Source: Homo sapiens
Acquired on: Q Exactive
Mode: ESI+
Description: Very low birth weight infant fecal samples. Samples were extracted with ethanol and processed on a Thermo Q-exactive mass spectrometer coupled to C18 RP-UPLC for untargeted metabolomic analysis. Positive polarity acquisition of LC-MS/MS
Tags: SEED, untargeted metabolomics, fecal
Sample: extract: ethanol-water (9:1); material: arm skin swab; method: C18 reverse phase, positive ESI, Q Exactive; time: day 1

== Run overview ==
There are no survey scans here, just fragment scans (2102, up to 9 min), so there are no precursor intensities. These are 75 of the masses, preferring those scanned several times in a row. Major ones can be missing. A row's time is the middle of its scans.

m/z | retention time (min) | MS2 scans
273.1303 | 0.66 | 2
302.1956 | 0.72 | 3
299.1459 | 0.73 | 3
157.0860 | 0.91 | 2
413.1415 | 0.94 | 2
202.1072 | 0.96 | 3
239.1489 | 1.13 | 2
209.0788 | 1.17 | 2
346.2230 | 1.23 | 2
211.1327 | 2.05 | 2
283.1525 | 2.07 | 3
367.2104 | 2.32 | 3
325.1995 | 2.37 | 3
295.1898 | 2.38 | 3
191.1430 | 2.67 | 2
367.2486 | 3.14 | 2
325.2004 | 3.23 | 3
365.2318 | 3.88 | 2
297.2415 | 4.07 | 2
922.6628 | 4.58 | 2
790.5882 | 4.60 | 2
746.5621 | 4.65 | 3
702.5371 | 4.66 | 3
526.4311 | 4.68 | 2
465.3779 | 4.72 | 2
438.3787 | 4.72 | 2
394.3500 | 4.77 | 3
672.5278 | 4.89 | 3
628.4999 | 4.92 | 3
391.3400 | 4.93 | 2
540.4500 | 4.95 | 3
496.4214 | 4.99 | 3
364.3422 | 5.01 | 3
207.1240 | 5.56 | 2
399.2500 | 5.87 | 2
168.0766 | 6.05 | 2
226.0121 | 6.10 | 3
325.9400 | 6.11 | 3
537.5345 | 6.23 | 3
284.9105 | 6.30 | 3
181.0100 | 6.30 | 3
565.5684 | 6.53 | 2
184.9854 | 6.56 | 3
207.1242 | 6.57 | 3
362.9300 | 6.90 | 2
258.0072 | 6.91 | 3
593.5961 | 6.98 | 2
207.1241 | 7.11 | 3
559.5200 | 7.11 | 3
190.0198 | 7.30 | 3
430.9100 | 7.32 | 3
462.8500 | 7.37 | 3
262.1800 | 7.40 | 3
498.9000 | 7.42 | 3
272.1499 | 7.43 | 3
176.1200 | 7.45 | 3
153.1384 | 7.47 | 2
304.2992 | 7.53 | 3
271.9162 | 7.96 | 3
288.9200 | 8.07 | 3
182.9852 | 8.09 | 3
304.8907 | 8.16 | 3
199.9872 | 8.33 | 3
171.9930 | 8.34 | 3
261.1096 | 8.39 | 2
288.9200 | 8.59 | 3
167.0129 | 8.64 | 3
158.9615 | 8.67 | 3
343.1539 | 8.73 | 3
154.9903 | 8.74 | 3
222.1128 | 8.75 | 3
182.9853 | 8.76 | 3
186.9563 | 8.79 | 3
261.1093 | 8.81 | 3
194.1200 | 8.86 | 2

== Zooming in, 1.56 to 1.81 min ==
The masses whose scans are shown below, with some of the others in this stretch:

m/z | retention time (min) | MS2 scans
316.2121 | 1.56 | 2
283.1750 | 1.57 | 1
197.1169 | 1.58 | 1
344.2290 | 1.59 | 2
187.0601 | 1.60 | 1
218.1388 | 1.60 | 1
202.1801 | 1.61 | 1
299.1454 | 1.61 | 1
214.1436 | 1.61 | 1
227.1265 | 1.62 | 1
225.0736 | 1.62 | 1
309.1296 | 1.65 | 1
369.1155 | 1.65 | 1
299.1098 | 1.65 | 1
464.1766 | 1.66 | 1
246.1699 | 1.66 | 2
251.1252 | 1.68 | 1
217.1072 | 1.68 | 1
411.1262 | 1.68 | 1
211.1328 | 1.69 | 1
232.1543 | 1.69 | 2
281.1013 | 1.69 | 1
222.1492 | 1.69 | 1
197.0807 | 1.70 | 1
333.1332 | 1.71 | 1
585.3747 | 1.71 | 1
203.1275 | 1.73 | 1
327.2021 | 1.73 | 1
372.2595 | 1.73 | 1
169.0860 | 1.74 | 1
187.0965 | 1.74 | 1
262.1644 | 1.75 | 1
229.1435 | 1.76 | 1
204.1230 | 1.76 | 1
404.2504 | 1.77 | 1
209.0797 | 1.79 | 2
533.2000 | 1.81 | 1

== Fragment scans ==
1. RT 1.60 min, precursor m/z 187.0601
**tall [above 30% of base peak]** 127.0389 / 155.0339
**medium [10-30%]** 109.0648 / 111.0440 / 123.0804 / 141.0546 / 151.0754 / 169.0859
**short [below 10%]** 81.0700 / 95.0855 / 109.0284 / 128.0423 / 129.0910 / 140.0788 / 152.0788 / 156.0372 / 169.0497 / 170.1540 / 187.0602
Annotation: C8H11O5+; most likely C8H10O5 as [M+H]+. No structure assigned.
Peaks: 187.0602: precursor; 155.0339: C7H7O4+ (CH4O lost); 141.0546: C7H9O3+ (CH2O2 lost); 127.0389: C6H7O3+ (C2H4O2 lost); 111.0440: C6H7O2+ (C2H4O3 lost); 109.0648: C7H9O+ (CH2O4 lost); 109.0284: C6H5O2+ (C2H6O3 lost); 81.0700: C6H9+
Candidates for C8H10O5 [M+H]+, with the chance of each: 8% 5,6-dimethoxybenzene-1,2,4-triol, COc1c(O)cc(O)c(O)c1OC; 7% 3,6-dimethoxybenzene-1,2,4-triol, COc1cc(O)c(OC)c(O)c1O (in silico); 4% 2,4-dimethoxybenzene-1,3,5-triol, COc1c(O)cc(O)c(OC)c1O; 4% 4R-Talactone B, COC(=O)CC1=C(O)C(=O)OC1C; 77% none of these

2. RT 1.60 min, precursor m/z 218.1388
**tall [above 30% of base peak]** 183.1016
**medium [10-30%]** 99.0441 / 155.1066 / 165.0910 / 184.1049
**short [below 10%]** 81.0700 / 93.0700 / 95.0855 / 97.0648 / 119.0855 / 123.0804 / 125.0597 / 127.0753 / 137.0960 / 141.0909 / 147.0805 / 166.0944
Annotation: C10H20NO4+; most likely C10H16O4 as [M+NH4]+. No structure assigned.
Peaks: 183.1016: C10H15O3+ (H2O + NH3 lost); 165.0910: C10H13O2+ (2 H2O + NH3 lost); 155.1066: C9H15O2+ (CH5NO2 lost); 141.0909: C8H13O2+ (C2H7NO2 lost); 137.0960: C9H13O+; 127.0753: C7H11O2+ (C3H9NO2 lost); 125.0597: C7H9O2+; 119.0855: C9H11+; 99.0441: C5H7O2+; 95.0855: C7H11+; 81.0700: C6H9+
Candidates for C10H16O4 [M+NH4]+, with the chance of each: 18% 6,9-dioxo-decanoic acid, CC(=O)CCC(=O)CCCCC(=O)O; 82% none of these

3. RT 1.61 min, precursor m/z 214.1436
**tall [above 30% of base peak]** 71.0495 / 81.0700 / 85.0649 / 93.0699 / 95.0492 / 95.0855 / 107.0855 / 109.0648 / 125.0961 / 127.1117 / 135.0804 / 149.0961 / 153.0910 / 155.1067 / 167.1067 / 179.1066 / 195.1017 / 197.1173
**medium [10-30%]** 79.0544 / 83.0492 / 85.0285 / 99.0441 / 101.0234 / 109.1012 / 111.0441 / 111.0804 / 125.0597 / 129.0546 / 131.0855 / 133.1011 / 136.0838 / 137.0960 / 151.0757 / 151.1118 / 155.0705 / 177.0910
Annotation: C11H20NO3+; most likely C11H16O3 as [M+NH4]+. No structure assigned.
Peaks: 197.1173: C11H17O3+ (NH3 lost); 179.1066: C11H15O2+ (H2O + NH3 lost); 167.1067: C10H15O2+ (CH5NO lost); 155.1067: C9H15O2+ (C2H5NO lost); 155.0705: C8H11O3+ (C3H9N lost); 153.0910: C9H13O2+ (C2H7NO lost); 151.1118: C10H15O+ (CH5NO2 lost); 151.0757: C9H11O2+; 149.0961: C10H13O+; 137.0960: C9H13O+ (C2H7NO2 lost); 135.0804: C9H11O+; 133.1011: C10H13+; 131.0855: C10H11+; 129.0546: C6H9O3+ (C5H11N lost); 127.1117: C8H15O+ (C3H5NO2 lost); 125.0597: C7H9O2+ (C4H11NO lost); 111.0804: C7H11O+; 111.0441: C6H7O2+; 109.1012: C8H13+; 109.0648: C7H9O+; 107.0855: C8H11+; 101.0234: C4H5O3+; 99.0441: C5H7O2+; 95.0855: C7H11+; 95.0492: C6H7O+; 93.0699: C7H9+; 85.0649: C5H9O+; 85.0285: C4H5O2+; 83.0492: C5H7O+; 81.0700: C6H9+; 79.0544: C6H7+; 71.0495: C4H7O+

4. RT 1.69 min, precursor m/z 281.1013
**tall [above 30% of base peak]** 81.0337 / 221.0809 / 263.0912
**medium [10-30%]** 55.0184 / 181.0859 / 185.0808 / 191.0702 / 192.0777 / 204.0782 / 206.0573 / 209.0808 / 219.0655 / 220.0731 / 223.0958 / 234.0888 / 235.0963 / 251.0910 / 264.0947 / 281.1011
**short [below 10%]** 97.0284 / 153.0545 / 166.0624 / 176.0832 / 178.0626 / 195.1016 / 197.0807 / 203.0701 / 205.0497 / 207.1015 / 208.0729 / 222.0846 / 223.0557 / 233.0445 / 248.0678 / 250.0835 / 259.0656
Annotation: The ion is C14H17O6+.
Peaks: 281.1011: precursor; 263.0912: C14H15O5+ (H2O lost); 251.0910: C13H15O5+ (CH2O lost); 235.0963: C13H15O4+ (CH2O2 lost); 234.0888: C13H14O4+•; 233.0445: C12H9O5+; 223.0958: C12H15O4+ (C2H2O2 lost); 221.0809: C12H13O4+ (C2H4O2 lost); 220.0731: C12H12O4+•; 219.0655: C12H11O4+ (C2H6O2 lost); 209.0808: C11H13O4+ (C3H4O2 lost); 207.1015: C12H15O3+ (C2H2O3 lost); 206.0573: C11H10O4+•; 205.0497: C11H9O4+ (C3H8O2 lost); 204.0782: C12H12O3+•; 203.0701: C12H11O3+ (C2H6O3 lost); 197.0807: C10H13O4+ (C4H4O2 lost); 195.1016: C11H15O3+ (C3H2O3 lost); 192.0777: C11H12O3+•; 191.0702: C11H11O3+ (C3H6O3 lost); 185.0808: C9H13O4+ (C5H4O2 lost); 181.0859: C10H13O3+; 153.0545: C8H9O3+; 97.0284: C5H5O2+; 81.0337: C5H5O+; 55.0184: C3H3O+

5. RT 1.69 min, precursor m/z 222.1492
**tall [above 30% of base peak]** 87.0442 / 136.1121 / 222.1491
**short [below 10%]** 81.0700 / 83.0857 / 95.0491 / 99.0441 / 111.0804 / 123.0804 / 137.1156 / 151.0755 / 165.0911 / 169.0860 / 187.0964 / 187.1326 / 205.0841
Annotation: The ion is C13H20NO2+.
Peaks: 222.1491: precursor; 165.0911: C10H13O2+ (C3H7N lost); 151.0755: C9H11O2+ (C4H9N lost); 136.1121: C9H14N+ (C4H6O2 lost); 99.0441: C5H7O2+; 87.0442: C4H7O2+; 83.0857: C6H11+

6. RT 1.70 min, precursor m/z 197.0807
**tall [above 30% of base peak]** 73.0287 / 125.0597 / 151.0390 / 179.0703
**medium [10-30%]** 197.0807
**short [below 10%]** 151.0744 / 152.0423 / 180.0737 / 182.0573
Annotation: The ion is C10H13O4+. Likely class: Organooxygen compounds.
Peaks: 197.0807: precursor; 179.0703: C10H11O3+ (H2O lost); 151.0744: C9H11O2+ (CH2O2 lost); 151.0390: C8H7O3+ (C2H6O lost); 125.0597: C7H9O2+ (C3H4O2 lost); 73.0287: C3H5O2+

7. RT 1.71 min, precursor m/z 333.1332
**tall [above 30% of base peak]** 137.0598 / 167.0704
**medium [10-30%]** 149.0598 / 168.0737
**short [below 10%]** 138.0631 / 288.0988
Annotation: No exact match. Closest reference: Epiafzelechin Trimethyl Ether, COc1ccc(C2Oc3cc(OC)cc(OC)c3CC2O)cc1 ([M+H]+ 317.1384), shifted by +15.9949 (+O). (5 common, 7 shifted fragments) That gives C18H20O6 ([M+H]+). Treat the relationship as a lead only.
Peaks: 167.0704: C9H11O3+; 137.0598: C8H9O2+

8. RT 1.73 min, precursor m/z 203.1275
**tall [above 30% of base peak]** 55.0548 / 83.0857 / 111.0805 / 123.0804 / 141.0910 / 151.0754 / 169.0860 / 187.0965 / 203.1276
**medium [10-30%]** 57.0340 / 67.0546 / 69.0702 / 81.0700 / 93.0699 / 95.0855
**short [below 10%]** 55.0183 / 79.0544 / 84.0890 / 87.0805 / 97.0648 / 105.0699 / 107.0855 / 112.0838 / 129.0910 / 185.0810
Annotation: The ion is C10H19O4+.
Peaks: 203.1276: precursor; 187.0965: C9H15O4+ (CH4 lost); 169.0860: C9H13O3+; 151.0754: C9H11O2+; 141.0910: C8H13O2+ (C2H6O2 lost); 129.0910: C7H13O2+ (C3H6O2 lost); 111.0805: C7H11O+ (C3H8O3 lost); 107.0855: C8H11+; 105.0699: C8H9+; 97.0648: C6H9O+; 95.0855: C7H11+; 93.0699: C7H9+; 83.0857: C6H11+; 81.0700: C6H9+; 79.0544: C6H7+; 69.0702: C5H9+; 67.0546: C5H7+; 57.0340: C3H5O+; 55.0548: C4H7+; 55.0183: C3H3O+

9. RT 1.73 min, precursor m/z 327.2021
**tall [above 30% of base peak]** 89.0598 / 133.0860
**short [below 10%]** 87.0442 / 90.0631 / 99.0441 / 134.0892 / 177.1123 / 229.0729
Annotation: [M+H]+ of C14H30O8: heptaethylene glycol, OCCOCCOCCOCCOCCOCCOCCO. Likely class: Organooxygen compounds.
Peaks: 177.1123: C8H17O4+; 133.0860: C6H13O3+; 99.0441: C5H7O2+; 89.0598: C4H9O2+
Candidates for C14H30O8 [M+H]+, with the chance of each: 94% heptaethylene glycol, OCCOCCOCCOCCOCCOCCOCCO; 6% none of these

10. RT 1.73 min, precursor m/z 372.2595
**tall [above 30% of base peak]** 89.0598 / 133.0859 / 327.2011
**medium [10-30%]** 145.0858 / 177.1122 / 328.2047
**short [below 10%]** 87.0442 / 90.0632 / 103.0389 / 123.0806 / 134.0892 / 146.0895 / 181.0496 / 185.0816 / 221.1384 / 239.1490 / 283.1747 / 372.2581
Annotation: C16H38NO8+; most likely C16H34O8 as [M+NH4]+. No structure assigned. Likely class: Organooxygen compounds.
Peaks: 372.2581: precursor; 327.2011: C14H31O8+ (C2H7N lost); 283.1747: C12H27O7+ (C4H11NO lost); 239.1490: C10H23O6+; 185.0816: C9H13O4+; 177.1122: C8H17O4+; 145.0858: C7H13O3+; 133.0859: C6H13O3+; 89.0598: C4H9O2+

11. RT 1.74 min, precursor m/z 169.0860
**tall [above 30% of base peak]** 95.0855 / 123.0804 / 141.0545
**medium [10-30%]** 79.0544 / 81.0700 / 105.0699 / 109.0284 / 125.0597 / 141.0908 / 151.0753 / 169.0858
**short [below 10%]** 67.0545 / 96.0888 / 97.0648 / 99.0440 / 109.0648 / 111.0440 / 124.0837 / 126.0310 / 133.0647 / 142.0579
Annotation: Level 3: related to the [M+H]+ ion of Terrein, CCCC1CC(=O)C(=O)C1=O, with +CH2 (+14.0157 Da). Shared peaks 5, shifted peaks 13. Likely C9H12O3, observed as [M+H]+. Treat the relationship as a lead only.
Peaks: 169.0858: precursor; 151.0753: C9H11O2+ (H2O lost); 141.0908: C8H13O2+ (CO lost); 133.0647: C9H9O+ (2 H2O lost); 125.0597: C7H9O2+ (C2H4O lost); 111.0440: C6H7O2+ (C3H6O lost); 109.0648: C7H9O+ (C2H4O2 lost); 109.0284: C6H5O2+ (C3H8O lost); 105.0699: C8H9+ (CH2O2 + H2O lost); 99.0440: C5H7O2+ (C4H6O lost); 97.0648: C6H9O+ (C3H4O2 lost); 95.0855: C7H11+ (C2H2O3 lost); 81.0700: C6H9+ (C3H4O3 lost); 79.0544: C6H7+ (C3H6O3 lost); 67.0545: C5H7+

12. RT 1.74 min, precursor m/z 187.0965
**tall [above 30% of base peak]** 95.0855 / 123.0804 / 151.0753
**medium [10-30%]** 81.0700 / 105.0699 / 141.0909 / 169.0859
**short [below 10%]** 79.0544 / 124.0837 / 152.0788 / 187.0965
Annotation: The ion is C9H15O4+.
Peaks: 187.0965: precursor; 169.0859: C9H13O3+ (H2O lost); 151.0753: C9H11O2+ (2 H2O lost); 141.0909: C8H13O2+ (CH2O2 lost); 105.0699: C8H9+; 95.0855: C7H11+ (C2H4O4 lost); 81.0700: C6H9+; 79.0544: C6H7+

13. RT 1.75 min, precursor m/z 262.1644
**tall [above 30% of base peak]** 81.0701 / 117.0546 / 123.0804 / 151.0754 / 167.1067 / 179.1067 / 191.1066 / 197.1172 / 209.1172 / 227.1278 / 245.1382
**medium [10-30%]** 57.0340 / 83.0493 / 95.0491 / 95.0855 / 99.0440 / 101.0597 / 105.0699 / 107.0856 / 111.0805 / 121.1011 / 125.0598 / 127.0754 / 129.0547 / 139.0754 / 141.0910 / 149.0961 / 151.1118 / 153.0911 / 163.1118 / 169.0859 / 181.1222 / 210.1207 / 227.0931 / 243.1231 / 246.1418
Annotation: C12H24NO5+; most likely C12H20O5 as [M+NH4]+. No structure assigned.
Peaks: 245.1382: C12H21O5+ (NH3 lost); 227.1278: C12H19O4+ (H2O + NH3 lost); 209.1172: C12H17O3+ (2 H2O + NH3 lost); 197.1172: C11H17O3+; 191.1066: C12H15O2+; 181.1222: C11H17O2+; 179.1067: C11H15O2+; 169.0859: C9H13O3+; 167.1067: C10H15O2+; 163.1118: C11H15O+; 153.0911: C9H13O2+; 151.1118: C10H15O+; 151.0754: C9H11O2+; 149.0961: C10H13O+; 141.0910: C8H13O2+; 139.0754: C8H11O2+; 129.0547: C6H9O3+; 127.0754: C7H11O2+; 125.0598: C7H9O2+; 117.0546: C5H9O3+; 111.0805: C7H11O+; 107.0856: C8H11+; 105.0699: C8H9+; 101.0597: C5H9O2+; 99.0440: C5H7O2+; 95.0855: C7H11+; 95.0491: C6H7O+; 83.0493: C5H7O+; 81.0701: C6H9+; 57.0340: C3H5O+

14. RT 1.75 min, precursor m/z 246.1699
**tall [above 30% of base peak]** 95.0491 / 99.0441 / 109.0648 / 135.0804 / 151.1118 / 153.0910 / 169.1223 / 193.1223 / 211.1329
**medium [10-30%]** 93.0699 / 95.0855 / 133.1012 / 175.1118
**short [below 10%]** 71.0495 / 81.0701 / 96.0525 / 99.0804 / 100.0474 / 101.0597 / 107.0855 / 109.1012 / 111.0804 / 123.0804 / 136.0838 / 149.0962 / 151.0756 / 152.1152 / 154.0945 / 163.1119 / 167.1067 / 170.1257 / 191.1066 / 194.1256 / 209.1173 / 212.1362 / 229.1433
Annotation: C12H24NO4+; most likely C12H20O4 as [M+NH4]+. No structure assigned.
Peaks: 229.1433: C12H21O4+ (NH3 lost); 211.1329: C12H19O3+ (H2O + NH3 lost); 193.1223: C12H17O2+ (2 H2O + NH3 lost); 175.1118: C12H15O+; 169.1223: C10H17O2+ (C2H7NO2 lost); 167.1067: C10H15O2+; 153.0910: C9H13O2+; 151.1118: C10H15O+; 151.0756: C9H11O2+; 135.0804: C9H11O+; 133.1012: C10H13+; 111.0804: C7H11O+; 109.0648: C7H9O+; 107.0855: C8H11+; 101.0597: C5H9O2+; 99.0441: C5H7O2+; 95.0855: C7H11+; 95.0491: C6H7O+; 93.0699: C7H9+; 81.0701: C6H9+; 71.0495: C4H7O+

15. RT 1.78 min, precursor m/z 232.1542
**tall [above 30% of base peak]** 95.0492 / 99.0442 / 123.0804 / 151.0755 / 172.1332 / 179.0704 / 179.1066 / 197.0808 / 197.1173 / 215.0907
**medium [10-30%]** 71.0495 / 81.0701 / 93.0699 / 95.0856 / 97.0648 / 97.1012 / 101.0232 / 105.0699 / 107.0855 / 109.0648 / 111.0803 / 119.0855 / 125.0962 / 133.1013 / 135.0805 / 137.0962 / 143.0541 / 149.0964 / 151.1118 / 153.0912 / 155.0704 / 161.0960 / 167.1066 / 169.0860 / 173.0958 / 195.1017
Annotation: The ion is C11H22NO4+.
Peaks: 197.1173: C11H17O3+ (H2O + NH3 lost); 179.1066: C11H15O2+ (2 H2O + NH3 lost); 172.1332: C9H18NO2+ (C2H4O2 lost); 169.0860: C9H13O3+; 167.1066: C10H15O2+; 161.0960: C11H13O+; 155.0704: C8H11O3+; 153.0912: C9H13O2+; 151.1118: C10H15O+; 151.0755: C9H11O2+; 149.0964: C10H13O+; 137.0962: C9H13O+; 135.0805: C9H11O+; 133.1013: C10H13+; 119.0855: C9H11+; 111.0803: C7H11O+; 109.0648: C7H9O+; 107.0855: C8H11+; 105.0699: C8H9+; 101.0232: C4H5O3+; 99.0442: C5H7O2+; 97.1012: C7H13+; 97.0648: C6H9O+; 95.0856: C7H11+; 95.0492: C6H7O+; 93.0699: C7H9+; 81.0701: C6H9+; 71.0495: C4H7O+

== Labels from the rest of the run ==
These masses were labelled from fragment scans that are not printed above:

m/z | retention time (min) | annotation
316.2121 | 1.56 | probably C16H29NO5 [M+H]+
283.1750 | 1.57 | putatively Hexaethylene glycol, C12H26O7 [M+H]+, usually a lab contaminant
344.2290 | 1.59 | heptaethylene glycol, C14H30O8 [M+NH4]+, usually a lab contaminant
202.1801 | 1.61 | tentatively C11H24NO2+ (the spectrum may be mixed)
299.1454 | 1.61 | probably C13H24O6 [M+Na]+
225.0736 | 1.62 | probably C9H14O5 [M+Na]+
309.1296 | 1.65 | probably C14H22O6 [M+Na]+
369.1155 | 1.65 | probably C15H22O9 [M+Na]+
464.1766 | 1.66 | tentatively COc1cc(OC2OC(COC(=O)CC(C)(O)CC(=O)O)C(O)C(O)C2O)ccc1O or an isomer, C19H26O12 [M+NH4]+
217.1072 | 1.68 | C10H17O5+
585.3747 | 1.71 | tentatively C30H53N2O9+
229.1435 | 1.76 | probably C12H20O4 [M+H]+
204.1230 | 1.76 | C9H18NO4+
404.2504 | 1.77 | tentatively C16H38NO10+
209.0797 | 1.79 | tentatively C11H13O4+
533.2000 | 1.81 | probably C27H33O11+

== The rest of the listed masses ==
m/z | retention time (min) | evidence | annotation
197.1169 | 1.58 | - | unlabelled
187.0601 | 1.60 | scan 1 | probably C8H10O5 [M+H]+
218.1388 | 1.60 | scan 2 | probably C10H16O4 [M+NH4]+
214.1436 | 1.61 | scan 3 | probably C11H16O3 [M+NH4]+
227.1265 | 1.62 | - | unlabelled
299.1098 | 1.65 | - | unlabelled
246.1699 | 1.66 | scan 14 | probably C12H20O4 [M+NH4]+
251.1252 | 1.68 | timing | probably [M+Na]+ of the molecule that gives 246.1699 (C12H20O4)
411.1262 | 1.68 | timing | probably [M+H-2H2O]+ of the molecule that gives 464.1766 (C19H26O12)
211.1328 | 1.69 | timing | probably [M+H-H2O]+ of the molecule that gives 246.1699 (C12H20O4)
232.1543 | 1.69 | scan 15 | C11H22NO4+
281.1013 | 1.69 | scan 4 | C14H17O6+
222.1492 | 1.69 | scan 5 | C13H20NO2+
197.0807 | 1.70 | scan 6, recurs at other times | C10H13O4+ (perhaps background, or a peak's tail)
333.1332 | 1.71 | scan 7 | probably C18H20O6 [M+H]+
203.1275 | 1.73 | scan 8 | C10H19O4+
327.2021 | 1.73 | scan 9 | heptaethylene glycol, C14H30O8 [M+H]+, usually a lab contaminant
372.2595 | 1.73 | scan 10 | probably C16H34O8 [M+NH4]+
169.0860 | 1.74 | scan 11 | probably C9H12O3 [M+H]+
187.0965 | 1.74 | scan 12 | C9H15O4+
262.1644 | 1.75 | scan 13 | probably C12H20O5 [M+NH4]+

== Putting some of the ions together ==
- At 1.66 min, 2 masses probably come from one molecule, tentatively COc1cc(OC2OC(COC(=O)CC(C)(O)CC(=O)O)C(O)C(O)C2O)ccc1O or an isomer (C19H26O12): 464.1766 [M+NH4]+ and 411.1262 [M+H-2H2O]+.
- At 1.66 min, 3 masses probably come from one molecule, C12H20O4: 246.1699 [M+NH4]+, 251.1252 [M+Na]+ and 211.1328 [M+H-H2O]+.